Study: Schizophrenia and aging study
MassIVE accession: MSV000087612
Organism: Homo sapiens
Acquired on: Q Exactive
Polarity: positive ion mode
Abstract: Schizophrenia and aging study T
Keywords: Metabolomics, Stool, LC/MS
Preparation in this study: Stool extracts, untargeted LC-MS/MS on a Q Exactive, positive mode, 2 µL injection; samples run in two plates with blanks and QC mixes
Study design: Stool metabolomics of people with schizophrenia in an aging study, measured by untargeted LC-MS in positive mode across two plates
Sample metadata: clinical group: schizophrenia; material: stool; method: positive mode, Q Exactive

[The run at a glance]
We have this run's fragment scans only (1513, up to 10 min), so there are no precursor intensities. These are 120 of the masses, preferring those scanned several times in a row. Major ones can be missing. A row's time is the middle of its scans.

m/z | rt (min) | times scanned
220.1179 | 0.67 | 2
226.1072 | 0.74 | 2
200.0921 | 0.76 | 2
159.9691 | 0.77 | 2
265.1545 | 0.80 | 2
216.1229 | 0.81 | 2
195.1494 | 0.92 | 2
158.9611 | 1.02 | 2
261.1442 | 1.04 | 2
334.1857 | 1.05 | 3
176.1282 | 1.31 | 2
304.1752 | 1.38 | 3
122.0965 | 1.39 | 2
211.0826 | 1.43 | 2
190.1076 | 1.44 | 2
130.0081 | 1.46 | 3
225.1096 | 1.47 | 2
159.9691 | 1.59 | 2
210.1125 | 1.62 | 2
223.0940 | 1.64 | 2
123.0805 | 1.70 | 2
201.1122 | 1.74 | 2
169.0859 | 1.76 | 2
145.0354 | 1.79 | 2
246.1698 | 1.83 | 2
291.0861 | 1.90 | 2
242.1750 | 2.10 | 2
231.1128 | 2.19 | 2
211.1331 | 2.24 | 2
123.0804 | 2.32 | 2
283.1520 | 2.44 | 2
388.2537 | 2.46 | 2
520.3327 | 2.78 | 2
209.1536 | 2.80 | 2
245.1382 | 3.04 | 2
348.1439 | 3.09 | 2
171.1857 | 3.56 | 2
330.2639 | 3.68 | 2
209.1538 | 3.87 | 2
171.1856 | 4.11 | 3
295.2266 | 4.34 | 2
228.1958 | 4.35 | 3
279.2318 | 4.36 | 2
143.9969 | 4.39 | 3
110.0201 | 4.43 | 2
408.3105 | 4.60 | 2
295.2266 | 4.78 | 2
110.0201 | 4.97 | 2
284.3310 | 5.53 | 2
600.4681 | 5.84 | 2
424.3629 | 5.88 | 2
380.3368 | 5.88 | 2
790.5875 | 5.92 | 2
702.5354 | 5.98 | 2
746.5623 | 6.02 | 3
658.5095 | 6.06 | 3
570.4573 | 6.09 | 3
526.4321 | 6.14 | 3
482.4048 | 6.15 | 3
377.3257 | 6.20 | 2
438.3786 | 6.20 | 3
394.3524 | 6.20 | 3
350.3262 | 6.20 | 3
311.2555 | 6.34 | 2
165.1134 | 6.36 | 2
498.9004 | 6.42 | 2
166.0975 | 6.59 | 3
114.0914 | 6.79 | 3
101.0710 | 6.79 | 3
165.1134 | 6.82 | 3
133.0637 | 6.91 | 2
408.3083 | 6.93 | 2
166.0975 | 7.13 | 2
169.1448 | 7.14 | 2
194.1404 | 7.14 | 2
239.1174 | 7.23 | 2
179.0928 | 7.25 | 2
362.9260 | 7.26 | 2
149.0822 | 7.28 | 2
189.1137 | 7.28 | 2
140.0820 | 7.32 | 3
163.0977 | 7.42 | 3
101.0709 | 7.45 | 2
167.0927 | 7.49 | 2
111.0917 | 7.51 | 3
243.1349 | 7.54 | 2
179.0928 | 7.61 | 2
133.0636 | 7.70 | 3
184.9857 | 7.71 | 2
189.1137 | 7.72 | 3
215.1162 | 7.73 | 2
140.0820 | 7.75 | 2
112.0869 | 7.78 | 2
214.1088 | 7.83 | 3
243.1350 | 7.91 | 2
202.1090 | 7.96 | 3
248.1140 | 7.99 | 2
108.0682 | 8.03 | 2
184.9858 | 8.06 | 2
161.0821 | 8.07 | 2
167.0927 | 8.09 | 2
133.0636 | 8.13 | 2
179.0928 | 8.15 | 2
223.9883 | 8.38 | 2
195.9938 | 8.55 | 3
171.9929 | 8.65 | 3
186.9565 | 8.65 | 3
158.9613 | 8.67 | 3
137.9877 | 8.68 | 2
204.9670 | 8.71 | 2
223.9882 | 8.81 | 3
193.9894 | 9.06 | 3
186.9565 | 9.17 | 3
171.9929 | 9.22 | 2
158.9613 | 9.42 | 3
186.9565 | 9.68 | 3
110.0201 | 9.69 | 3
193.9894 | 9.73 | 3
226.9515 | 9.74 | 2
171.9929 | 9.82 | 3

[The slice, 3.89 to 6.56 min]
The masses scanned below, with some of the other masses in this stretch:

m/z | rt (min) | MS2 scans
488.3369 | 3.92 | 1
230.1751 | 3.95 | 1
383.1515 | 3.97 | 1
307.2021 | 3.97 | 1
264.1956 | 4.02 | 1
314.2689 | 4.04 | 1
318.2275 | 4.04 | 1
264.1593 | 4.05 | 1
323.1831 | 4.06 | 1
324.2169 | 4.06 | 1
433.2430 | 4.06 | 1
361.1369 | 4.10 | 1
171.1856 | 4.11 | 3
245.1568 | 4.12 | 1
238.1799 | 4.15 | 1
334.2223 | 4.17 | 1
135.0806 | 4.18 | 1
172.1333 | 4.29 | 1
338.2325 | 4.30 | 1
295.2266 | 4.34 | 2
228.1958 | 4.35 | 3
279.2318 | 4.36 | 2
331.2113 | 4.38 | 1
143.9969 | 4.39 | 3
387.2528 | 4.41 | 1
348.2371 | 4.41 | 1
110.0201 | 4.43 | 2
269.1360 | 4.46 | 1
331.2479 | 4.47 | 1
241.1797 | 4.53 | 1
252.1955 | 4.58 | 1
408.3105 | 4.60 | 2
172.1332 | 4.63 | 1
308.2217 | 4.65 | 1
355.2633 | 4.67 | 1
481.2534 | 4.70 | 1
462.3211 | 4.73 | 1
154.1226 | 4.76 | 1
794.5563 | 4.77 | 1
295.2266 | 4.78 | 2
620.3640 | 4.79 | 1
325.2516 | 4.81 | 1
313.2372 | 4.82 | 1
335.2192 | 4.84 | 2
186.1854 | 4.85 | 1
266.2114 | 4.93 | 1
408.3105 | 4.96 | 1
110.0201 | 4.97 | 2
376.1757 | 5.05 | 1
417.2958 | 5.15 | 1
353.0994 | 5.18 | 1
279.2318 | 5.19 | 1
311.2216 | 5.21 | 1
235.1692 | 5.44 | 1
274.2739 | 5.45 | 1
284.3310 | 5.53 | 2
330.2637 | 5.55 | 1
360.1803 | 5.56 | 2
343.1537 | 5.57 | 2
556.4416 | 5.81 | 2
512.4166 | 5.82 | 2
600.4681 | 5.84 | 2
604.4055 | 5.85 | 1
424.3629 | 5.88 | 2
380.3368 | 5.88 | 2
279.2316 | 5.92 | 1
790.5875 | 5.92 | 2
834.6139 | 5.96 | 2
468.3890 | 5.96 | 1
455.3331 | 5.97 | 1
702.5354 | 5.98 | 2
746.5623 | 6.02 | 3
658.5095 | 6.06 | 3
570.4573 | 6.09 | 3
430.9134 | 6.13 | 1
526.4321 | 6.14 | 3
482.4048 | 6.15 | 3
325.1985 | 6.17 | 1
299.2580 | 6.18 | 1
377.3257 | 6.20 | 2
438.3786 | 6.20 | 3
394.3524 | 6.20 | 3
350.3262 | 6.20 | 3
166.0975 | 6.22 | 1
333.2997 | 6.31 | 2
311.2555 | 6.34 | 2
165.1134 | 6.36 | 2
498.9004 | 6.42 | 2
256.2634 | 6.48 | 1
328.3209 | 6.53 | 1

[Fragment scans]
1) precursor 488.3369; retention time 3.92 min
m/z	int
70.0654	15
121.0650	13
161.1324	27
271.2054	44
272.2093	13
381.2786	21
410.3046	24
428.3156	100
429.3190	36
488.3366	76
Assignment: C29H46NO5+; most likely C29H45NO5 as [M+H]+. No structure assigned. Estimated probability 0.93.
Annotated peaks:
488.3366 C29H46NO5+ precursor
428.3156 C27H42NO3+ (C2H4O2 lost)
410.3046 C27H40NO2+ (C2H6O3 lost)
381.2786 C26H37O2+
271.2054 C19H27O+
161.1324 C12H17+
121.0650 C8H9O+
70.0654 C4H8N+

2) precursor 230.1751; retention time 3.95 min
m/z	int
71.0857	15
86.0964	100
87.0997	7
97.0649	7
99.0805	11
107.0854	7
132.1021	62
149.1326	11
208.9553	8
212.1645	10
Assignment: Level 3: related to the [M+H]+ ion of Leu-C7:0, CCCCCCC(=O)NC(CC(C)C)C(=O)O, with -CH2 (-14.0157 Da). 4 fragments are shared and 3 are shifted. That gives C12H23NO3 ([M+H]+). Suggests one CH2 fewer (demethylated form or lower homolog). The link is tentative.
Annotated peaks:
212.1645 C12H22NO2+ (H2O lost)
132.1021 C6H14NO2+ (C6H10O lost)
99.0805 C6H11O+
86.0964 C5H12N+
71.0857 C5H11+

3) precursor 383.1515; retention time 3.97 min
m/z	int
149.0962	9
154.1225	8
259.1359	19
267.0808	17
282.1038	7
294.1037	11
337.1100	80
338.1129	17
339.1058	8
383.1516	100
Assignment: C22H24ClN2O2+; most likely C22H23ClN2O2 as [M+H]+. No structure assigned. Estimated probability 0.97. Likely class: Benzazepines.
Annotated peaks:
383.1516 C22H24ClN2O2+ precursor
337.1100 C20H18ClN2O+ (C2H6O lost)
294.1037 C19H17ClN+ (C3H7NO2 lost)
282.1038 C18H17ClN+
267.0808 C17H14ClN+•
259.1359 C19H17N+•
154.1225 C9H16NO+
149.0962 C10H13O+

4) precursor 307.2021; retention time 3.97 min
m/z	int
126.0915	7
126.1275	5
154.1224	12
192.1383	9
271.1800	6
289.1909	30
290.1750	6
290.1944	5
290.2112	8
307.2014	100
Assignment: Ion formula probably C17H27N2O3+. Estimated probability 0.78.
Annotated peaks:
307.2014 C17H27N2O3+ precursor
290.1750 C17H24NO3+ (NH3 lost)
289.1909 C17H25N2O2+ (H2O lost)
271.1800 C17H23N2O+ (2 H2O lost)
192.1383 C12H18NO+
154.1224 C9H16NO+
126.1275 C8H16N+
126.0915 C7H12NO+

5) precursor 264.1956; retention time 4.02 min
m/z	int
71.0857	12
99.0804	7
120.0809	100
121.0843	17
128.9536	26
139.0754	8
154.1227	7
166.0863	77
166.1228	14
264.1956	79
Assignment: C16H26NO2+; most likely C16H25NO2 as [M+H]+. No structure assigned. Estimated probability 0.96. Likely class: Carboxylic acids and derivatives.
Annotated peaks:
264.1956 C16H26NO2+ precursor
166.1228 C10H16NO+ (C6H10O lost)
166.0863 C9H12NO2+ (C7H14 lost)
154.1227 C9H16NO+
139.0754 C8H11O2+
120.0809 C8H10N+
99.0804 C6H11O+
71.0857 C5H11+

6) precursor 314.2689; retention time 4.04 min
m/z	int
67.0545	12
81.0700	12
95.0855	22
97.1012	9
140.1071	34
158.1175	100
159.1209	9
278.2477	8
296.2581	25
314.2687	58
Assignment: C18H36NO3+; most likely C18H35NO3 as [M+H]+. No structure assigned. Estimated probability 0.79.
Annotated peaks:
314.2687 C18H36NO3+ precursor
296.2581 C18H34NO2+ (H2O lost)
278.2477 C18H32NO+ (2 H2O lost)
158.1175 C8H16NO2+
140.1071 C8H14NO+
97.1012 C7H13+
95.0855 C7H11+
81.0700 C6H9+
67.0545 C5H7+

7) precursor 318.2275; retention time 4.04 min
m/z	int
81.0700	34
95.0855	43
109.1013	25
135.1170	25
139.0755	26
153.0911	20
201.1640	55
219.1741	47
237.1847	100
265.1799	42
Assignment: C16H32NO5+; most likely C16H28O5 as [M+NH4]+. No structure assigned. Estimated probability 0.99.
Annotated peaks:
265.1799 C16H25O3+ (2 H2O + NH3 lost)
237.1847 C15H25O2+
219.1741 C15H23O+
201.1640 C15H21+
153.0911 C9H13O2+
139.0755 C8H11O2+
135.1170 C10H15+
109.1013 C8H13+
95.0855 C7H11+
81.0700 C6H9+

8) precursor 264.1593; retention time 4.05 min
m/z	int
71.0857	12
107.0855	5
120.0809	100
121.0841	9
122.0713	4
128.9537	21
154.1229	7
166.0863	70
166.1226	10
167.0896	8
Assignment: Level 3: C15H21NO3 | [M+H]+ | Phe-C6:0 or isomer | CCCCCC(=O)NC(Cc1ccccc1)C(=O)O.
Annotated peaks:
166.0863 C9H12NO2+ (C6H10O lost)
120.0809 C8H10N+
71.0857 C5H11+

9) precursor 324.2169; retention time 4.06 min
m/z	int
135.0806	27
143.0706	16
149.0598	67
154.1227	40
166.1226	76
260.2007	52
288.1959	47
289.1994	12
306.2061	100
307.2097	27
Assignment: C18H30NO4+; most likely C18H29NO4 as [M+H]+. No structure assigned. Estimated probability 0.99.
Annotated peaks:
306.2061 C18H28NO3+ (H2O lost)
288.1959 C18H26NO2+ (2 H2O lost)
260.2007 C17H26NO+ (CH2O2 + H2O lost)
166.1226 C10H16NO+
154.1227 C9H16NO+
149.0598 C9H9O2+
143.0706 C7H11O3+
135.0806 C9H11O+

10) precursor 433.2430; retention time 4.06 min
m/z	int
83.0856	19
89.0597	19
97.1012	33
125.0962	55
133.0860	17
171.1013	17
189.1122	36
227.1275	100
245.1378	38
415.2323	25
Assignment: Reads as magnesium adduct ion (MgC18H39N3O5S+). Estimated probability 0.54.

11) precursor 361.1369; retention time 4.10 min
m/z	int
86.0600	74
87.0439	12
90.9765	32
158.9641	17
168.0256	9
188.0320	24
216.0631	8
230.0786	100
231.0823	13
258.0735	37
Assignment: Ion formula probably C16H20F3N2O4+. Estimated probability 0.58.
Possible structures for C16H19F3N2O4 [M+H]+ (probability):
CC(=O)NCCON=C(CCCC(=O)O)c1ccc(C(F)(F)F)cc1 0.38
none of these 0.62
Annotated peaks:
216.0631 C10H9F3NO+
188.0320 C8H5F3NO+
168.0256 C8H4F2NO+
87.0439 C4H7O2+
86.0600 C4H8NO+

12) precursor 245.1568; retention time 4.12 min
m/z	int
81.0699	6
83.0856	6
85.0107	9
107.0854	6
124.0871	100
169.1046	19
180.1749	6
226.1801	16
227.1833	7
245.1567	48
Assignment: By mass alone: 83.0856 C6H11+, 81.0699 C6H9+.

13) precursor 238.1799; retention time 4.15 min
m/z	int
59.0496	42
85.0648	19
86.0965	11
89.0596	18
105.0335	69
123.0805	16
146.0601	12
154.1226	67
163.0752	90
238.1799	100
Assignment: The ion is C14H24NO2+. Estimated probability 0.94.
Annotated peaks:
238.1799 C14H24NO2+ precursor
154.1226 C9H16NO+ (C5H8O lost)
123.0805 C8H11O+
105.0335 C7H5O+
86.0965 C5H12N+
85.0648 C5H9O+
59.0496 C3H7O+

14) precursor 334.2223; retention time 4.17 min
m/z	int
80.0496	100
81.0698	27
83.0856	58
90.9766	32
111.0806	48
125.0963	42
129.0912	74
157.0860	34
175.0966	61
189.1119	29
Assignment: The ion is C16H32NO6+. Estimated probability 0.96.
Annotated peaks:
189.1119 C9H17O4+
175.0966 C8H15O4+
157.0860 C8H13O3+
129.0912 C7H13O2+
125.0963 C8H13O+
111.0806 C7H11O+
83.0856 C6H11+
81.0698 C6H9+

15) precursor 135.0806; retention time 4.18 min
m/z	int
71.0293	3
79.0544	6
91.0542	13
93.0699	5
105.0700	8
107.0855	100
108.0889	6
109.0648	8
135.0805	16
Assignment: C9H11O+; most likely C9H10O as [M+H]+. No structure assigned. Estimated probability 0.88. Likely class: Benzene and substituted derivatives.
Possible structures for C9H10O [M+H]+ (probability):
3,4-Dimethylbenzaldehyde, Cc1ccc(C=O)cc1C 0.15
2,4-Dimethylbenzaldehyde, Cc1ccc(C=O)c(C)c1 0.07
3,5-Dimethylbenzaldehyde, Cc1cc(C)cc(C=O)c1 0.04
none of these 0.74
Annotated peaks:
135.0805 C9H11O+ precursor
109.0648 C7H9O+ (C2H2 lost)
107.0855 C8H11+ (CO lost)
105.0700 C8H9+ (CH2O lost)
93.0699 C7H9+ (C2H2O lost)
91.0542 C7H7+ (C2H4O lost)
79.0544 C6H7+ (C3H4O lost)

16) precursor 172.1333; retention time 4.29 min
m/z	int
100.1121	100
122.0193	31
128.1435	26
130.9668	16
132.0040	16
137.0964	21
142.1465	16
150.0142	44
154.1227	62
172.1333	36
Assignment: Likely gabapentin, NCC1(CC(=O)O)CCCCC1 (C9H17NO2, [M+H]+). Estimated probability 0.88.
Possible structures for C9H17NO2 [M+H]+ (probability):
gabapentin, NCC1(CC(=O)O)CCCCC1 0.88
none of these 0.12
Annotated peaks:
172.1333 C9H18NO2+ precursor
154.1227 C9H16NO+ (H2O lost)
137.0964 C9H13O+ (H2O + NH3 lost)
128.1435 C8H18N+ (CO2 lost)
100.1121 C6H14N+ (C3H4O2 lost)

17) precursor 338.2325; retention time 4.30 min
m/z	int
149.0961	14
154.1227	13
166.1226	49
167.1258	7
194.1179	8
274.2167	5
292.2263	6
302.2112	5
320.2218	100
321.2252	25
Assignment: C19H32NO4+; most likely C19H31NO4 as [M+H]+. No structure assigned. Estimated probability 0.91.
Annotated peaks:
320.2218 C19H30NO3+ (H2O lost)
302.2112 C19H28NO2+ (2 H2O lost)
292.2263 C18H30NO2+ (CH2O2 lost)
274.2167 C18H28NO+ (CH2O2 + H2O lost)
194.1179 C11H16NO2+
166.1226 C10H16NO+
154.1227 C9H16NO+
149.0961 C10H13O+

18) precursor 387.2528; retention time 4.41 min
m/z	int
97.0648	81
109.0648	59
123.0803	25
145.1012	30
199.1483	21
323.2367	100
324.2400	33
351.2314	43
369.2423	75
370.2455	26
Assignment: C24H35O4+; most likely C24H34O4 as [M+H]+. No structure assigned. Estimated probability 0.95. Likely class: Steroids and steroid derivatives.
Possible structures for C24H34O4 [M+H]+ (probability):
3,12-Dioxochol-4-en-24-oic Acid, CC(CCC(=O)O)C1CCC2C3CCC4=CC(=O)CCC4(C)C3CC(=O)C12C 0.39
none of these 0.61
Annotated peaks:
369.2423 C24H33O3+ (H2O lost)
351.2314 C24H31O2+ (2 H2O lost)
323.2367 C23H31O+ (CH2O2 + H2O lost)
199.1483 C15H19+
145.1012 C11H13+
123.0803 C8H11O+
109.0648 C7H9O+
97.0648 C6H9O+

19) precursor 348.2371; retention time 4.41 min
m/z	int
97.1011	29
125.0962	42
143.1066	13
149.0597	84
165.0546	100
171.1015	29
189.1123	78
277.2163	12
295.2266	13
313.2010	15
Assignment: C17H34NO6+; most likely C17H30O6 as [M+NH4]+. No structure assigned. Estimated probability 0.85.
Annotated peaks:
313.2010 C17H29O5+ (H2O + NH3 lost)
189.1123 C9H17O4+
171.1015 C9H15O3+
165.0546 C9H9O3+
149.0597 C9H9O2+
143.1066 C8H15O2+
125.0962 C8H13O+
97.1011 C7H13+

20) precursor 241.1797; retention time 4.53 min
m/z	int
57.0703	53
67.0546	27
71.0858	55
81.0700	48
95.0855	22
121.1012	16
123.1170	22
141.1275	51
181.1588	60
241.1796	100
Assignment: The ion is C14H25O3+. Estimated probability 1.00.
Annotated peaks:
241.1796 C14H25O3+ precursor
181.1588 C12H21O+ (C2H4O2 lost)
141.1275 C9H17O+
123.1170 C9H15+
121.1012 C9H13+
95.0855 C7H11+
81.0700 C6H9+
71.0858 C5H11+
67.0546 C5H7+
57.0703 C4H9+

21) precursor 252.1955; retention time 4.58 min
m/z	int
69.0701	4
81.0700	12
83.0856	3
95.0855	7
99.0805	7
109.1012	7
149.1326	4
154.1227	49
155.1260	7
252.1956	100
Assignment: The ion is C15H26NO2+. Estimated probability 1.00.
Annotated peaks:
252.1956 C15H26NO2+ precursor
154.1227 C9H16NO+ (C6H10O lost)
149.1326 C11H17+
109.1012 C8H13+
99.0805 C6H11O+
95.0855 C7H11+
83.0856 C6H11+
81.0700 C6H9+
69.0701 C5H9+

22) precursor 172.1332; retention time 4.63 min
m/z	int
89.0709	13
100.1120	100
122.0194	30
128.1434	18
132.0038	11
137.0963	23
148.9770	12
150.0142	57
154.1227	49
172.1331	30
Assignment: Likely gabapentin, NCC1(CC(=O)O)CCCCC1 (C9H17NO2, [M+H]+). Estimated probability 0.86.
Possible structures for C9H17NO2 [M+H]+ (probability):
gabapentin, NCC1(CC(=O)O)CCCCC1 0.86
none of these 0.14
Annotated peaks:
172.1331 C9H18NO2+ precursor
154.1227 C9H16NO+ (H2O lost)
137.0963 C9H13O+ (H2O + NH3 lost)
128.1434 C8H18N+ (CO2 lost)
100.1120 C6H14N+ (C3H4O2 lost)

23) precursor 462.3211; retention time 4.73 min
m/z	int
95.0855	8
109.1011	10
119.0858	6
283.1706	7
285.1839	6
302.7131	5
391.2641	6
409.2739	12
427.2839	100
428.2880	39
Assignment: The ion is C27H44NO5+. Estimated probability 0.91.
Annotated peaks:
427.2839 C27H39O4+ (H2O + NH3 lost)
409.2739 C27H37O3+ (2 H2O + NH3 lost)
391.2641 C27H35O2+
119.0858 C9H11+
109.1011 C8H13+
95.0855 C7H11+

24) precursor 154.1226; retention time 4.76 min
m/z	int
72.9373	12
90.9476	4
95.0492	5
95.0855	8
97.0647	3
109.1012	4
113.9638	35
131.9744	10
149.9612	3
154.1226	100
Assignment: Reads as inorganic or metal-containing ion. Estimated probability 0.80.

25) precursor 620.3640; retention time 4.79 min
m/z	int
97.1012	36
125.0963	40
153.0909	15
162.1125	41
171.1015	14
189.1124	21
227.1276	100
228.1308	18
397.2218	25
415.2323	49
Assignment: The ion is C30H54NO12+. Estimated probability 0.99.
Annotated peaks:
415.2323 C21H35O8+
397.2218 C21H33O7+
227.1276 C12H19O4+
189.1124 C9H17O4+
171.1015 C9H15O3+
162.1125 C7H16NO3+
153.0909 C9H13O2+
125.0963 C8H13O+
97.1012 C7H13+

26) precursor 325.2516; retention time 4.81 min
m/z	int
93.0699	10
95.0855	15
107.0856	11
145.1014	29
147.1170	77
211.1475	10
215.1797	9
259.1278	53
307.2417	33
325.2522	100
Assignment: The ion is C23H33O+. Estimated probability 0.99.
Annotated peaks:
325.2522 C23H33O+ precursor
307.2417 C23H31+ (H2O lost)
215.1797 C16H23+
211.1475 C16H19+
147.1170 C11H15+
145.1014 C11H13+
107.0856 C8H11+
95.0855 C7H11+
93.0699 C7H9+

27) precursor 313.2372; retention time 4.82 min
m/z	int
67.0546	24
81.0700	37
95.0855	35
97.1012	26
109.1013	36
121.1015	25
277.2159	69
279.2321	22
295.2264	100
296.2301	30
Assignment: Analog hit: FA 18:2;O3 | [M+H-H2O]+ | delta +2.0157 | +H2. 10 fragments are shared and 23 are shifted. That gives C18H33O4+. Treat the relationship as a lead only.
Annotated peaks:
295.2264 C18H31O3+ (H2O lost)
277.2159 C18H29O2+ (2 H2O lost)
121.1015 C9H13+
109.1013 C8H13+
97.1012 C7H13+
95.0855 C7H11+
81.0700 C6H9+
67.0546 C5H7+

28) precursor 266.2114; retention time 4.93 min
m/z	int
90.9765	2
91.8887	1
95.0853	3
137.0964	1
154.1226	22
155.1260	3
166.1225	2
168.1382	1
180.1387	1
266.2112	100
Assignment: The ion is C16H28NO2+. Estimated probability 0.99.
Annotated peaks:
266.2112 C16H28NO2+ precursor
168.1382 C10H18NO+ (C6H10O lost)
166.1225 C10H16NO+
154.1226 C9H16NO+
137.0964 C9H13O+
95.0853 C7H11+

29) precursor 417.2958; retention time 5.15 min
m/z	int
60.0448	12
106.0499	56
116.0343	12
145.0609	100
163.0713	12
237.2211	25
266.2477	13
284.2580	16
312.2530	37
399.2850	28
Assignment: C21H41N2O6+; most likely C21H40N2O6 as [M+H]+. No structure assigned. Estimated probability 0.99. Likely class: Carboxylic acids and derivatives.
Possible structures for C21H40N2O6 [M+H]+ (probability):
CCCCCCCCCCCCCC(O)CC(=O)NCC(=O)NC(CO)C(=O)O (in silico) 0.15
CC(C)CCCCCCCCCCC(O)CC(=O)NCC(=O)NC(CO)C(=O)O (in silico) 0.06
none of these 0.79
Annotated peaks:
399.2850 C21H39N2O5+ (H2O lost)
312.2530 C18H34NO3+
284.2580 C17H34NO2+
266.2477 C17H32NO+
237.2211 C16H29O+
163.0713 C5H11N2O4+
145.0609 C5H9N2O3+
116.0343 C4H6NO3+
106.0499 C3H8NO3+
60.0448 C2H6NO+

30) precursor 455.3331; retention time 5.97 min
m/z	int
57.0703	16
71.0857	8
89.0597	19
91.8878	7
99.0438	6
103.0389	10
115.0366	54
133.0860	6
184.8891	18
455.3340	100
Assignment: C24H48NaO6+; most likely C24H48O6 as [M+Na]+. No structure assigned. This scan alone may not settle the call. Estimated probability 0.91.
Annotated peaks:
455.3340 C24H48NaO6+ precursor
115.0366 C3H8NaO3+
103.0389 C4H7O3+
99.0438 C5H7O2+
71.0857 C5H11+
57.0703 C4H9+

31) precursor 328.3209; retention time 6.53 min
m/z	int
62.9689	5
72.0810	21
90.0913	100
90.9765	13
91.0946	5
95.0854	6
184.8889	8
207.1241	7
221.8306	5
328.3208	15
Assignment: The ion is C20H42NO2+. This scan alone may not settle the call. Estimated probability 0.96.
Annotated peaks:
328.3208 C20H42NO2+ precursor
95.0854 C7H11+

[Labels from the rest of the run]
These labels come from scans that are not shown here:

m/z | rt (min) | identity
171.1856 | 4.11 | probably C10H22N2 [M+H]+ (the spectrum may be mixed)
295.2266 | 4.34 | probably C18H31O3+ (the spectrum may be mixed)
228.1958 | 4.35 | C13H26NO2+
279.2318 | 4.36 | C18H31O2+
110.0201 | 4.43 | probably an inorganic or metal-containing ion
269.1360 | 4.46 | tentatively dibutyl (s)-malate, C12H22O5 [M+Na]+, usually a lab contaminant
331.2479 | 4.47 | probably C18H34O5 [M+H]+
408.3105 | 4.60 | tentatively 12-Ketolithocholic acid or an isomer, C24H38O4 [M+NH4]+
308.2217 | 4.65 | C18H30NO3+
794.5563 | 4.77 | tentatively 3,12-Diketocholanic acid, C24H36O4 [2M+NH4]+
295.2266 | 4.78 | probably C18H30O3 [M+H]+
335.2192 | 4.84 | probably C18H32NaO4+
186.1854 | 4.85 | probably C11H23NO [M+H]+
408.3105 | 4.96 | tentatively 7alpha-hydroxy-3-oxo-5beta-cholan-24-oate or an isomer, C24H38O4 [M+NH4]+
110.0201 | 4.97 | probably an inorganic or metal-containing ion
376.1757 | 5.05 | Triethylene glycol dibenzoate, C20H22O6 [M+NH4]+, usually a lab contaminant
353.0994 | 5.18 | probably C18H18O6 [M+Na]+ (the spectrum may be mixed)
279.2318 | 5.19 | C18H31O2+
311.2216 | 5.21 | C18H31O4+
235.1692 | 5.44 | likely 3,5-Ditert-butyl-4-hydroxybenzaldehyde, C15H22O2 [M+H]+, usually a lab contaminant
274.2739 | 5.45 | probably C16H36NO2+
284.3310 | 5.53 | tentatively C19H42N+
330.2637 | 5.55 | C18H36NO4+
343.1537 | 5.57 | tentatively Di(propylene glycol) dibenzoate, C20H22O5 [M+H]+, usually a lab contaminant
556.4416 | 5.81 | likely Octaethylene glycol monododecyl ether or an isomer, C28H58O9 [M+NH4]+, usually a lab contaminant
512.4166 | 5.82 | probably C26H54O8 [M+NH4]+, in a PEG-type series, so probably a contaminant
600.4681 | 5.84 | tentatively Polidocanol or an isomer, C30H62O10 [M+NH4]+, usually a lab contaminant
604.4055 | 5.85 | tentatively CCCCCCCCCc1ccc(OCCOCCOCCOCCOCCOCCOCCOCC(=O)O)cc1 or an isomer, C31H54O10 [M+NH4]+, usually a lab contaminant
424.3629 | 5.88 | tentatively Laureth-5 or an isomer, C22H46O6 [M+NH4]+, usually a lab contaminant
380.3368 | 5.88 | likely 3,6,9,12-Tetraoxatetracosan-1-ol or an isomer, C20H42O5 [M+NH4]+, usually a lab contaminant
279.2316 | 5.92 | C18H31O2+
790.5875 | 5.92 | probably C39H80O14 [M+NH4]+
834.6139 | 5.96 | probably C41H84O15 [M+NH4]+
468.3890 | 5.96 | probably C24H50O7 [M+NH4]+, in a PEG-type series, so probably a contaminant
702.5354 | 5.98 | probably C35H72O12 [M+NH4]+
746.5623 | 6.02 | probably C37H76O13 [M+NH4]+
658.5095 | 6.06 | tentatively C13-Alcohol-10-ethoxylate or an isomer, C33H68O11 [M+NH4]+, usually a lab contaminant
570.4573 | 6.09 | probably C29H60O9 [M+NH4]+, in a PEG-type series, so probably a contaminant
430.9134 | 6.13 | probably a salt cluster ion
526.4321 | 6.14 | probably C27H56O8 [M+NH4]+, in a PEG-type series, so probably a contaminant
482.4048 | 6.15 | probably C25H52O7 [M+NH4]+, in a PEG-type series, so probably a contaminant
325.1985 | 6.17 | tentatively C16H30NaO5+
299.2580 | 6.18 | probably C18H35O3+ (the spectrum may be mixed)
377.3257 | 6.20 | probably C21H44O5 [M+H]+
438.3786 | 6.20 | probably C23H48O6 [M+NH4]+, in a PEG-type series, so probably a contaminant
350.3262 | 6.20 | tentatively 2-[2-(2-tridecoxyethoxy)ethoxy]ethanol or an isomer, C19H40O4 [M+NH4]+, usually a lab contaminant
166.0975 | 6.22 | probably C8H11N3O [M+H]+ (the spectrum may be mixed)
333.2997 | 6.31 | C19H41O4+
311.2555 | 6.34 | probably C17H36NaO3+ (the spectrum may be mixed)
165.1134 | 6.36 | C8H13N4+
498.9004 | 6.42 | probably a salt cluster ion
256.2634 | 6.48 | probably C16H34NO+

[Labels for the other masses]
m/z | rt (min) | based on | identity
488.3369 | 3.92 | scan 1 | probably C29H45NO5 [M+H]+
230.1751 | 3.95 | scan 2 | probably C12H23NO3 [M+H]+
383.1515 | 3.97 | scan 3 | probably C22H23ClN2O2 [M+H]+
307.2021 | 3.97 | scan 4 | tentatively C17H27N2O3+
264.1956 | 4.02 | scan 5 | probably C16H25NO2 [M+H]+
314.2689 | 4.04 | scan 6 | probably C18H35NO3 [M+H]+
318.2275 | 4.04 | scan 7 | probably C16H28O5 [M+NH4]+
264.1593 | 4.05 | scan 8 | tentatively Phe-C6:0 or an isomer, C15H21NO3 [M+H]+
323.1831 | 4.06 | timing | probably [M+Na]+ of the molecule that gives 318.2275 (C16H28O5)
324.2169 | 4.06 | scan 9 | probably C18H29NO4 [M+H]+
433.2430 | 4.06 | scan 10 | probably a magnesium adduct ion
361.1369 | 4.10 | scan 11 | tentatively C16H20F3N2O4+
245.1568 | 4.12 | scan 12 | unknown
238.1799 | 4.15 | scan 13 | C14H24NO2+
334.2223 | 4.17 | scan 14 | C16H32NO6+
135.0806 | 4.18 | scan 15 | probably C9H10O [M+H]+
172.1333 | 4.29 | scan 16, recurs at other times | likely gabapentin, C9H17NO2 [M+H]+ (perhaps background, or a peak's tail)
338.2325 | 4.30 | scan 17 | probably C19H31NO4 [M+H]+
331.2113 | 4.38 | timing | probably [M+H]+ of the molecule that gives 348.2371 (C17H30O6)
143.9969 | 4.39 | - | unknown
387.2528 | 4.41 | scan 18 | probably C24H34O4 [M+H]+
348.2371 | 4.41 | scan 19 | probably C17H30O6 [M+NH4]+
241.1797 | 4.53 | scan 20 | C14H25O3+
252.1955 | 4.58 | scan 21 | C15H26NO2+
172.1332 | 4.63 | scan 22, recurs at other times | likely gabapentin, C9H17NO2 [M+H]+ (perhaps background, or a peak's tail)
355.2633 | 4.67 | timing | probably [M+H-2H2O]+ of the molecule that gives 408.3105 (tentatively 12-Ketolithocholic acid or an isomer)
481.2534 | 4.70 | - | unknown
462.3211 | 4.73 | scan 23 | C27H44NO5+
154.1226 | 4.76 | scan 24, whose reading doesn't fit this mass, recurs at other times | unknown (perhaps background, or a peak's tail)
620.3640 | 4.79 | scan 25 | C30H54NO12+
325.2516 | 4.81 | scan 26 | C23H33O+
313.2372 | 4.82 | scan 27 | C18H33O4+
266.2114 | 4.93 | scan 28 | C16H28NO2+
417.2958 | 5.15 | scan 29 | probably C21H40N2O6 [M+H]+
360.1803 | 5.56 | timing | probably [M+NH4]+ of the molecule that gives 343.1537 (tentatively Di(propylene glycol) dibenzoate), usually a lab contaminant
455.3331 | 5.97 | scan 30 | probably C24H48O6 [M+Na]+
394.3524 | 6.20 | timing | probably [M+NH4]+ of the molecule that gives 377.3257 (C21H44O5)
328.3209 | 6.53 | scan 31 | probably C20H42NO2+

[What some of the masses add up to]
- At 4.04 min, 2 masses probably come from one molecule, C16H28O5: 318.2275 [M+NH4]+ and 323.1831 [M+Na]+.
- At 4.41 min, 2 masses probably come from one molecule, C17H30O6: 348.2371 [M+NH4]+ and 331.2113 [M+H]+.
- At 4.60 min, 2 masses probably come from one molecule, tentatively 12-Ketolithocholic acid or an isomer (C24H38O4): 408.3105 [M+NH4]+ and 355.2633 [M+H-2H2O]+.
- At 5.57 min, 2 masses probably come from one molecule, tentatively Di(propylene glycol) dibenzoate (C20H22O5), usually a lab contaminant: 343.1537 [M+H]+ and 360.1803 [M+NH4]+.
- At 6.20 min, 2 masses probably come from one molecule, C21H44O5: 377.3257 [M+H]+ and 394.3524 [M+NH4]+.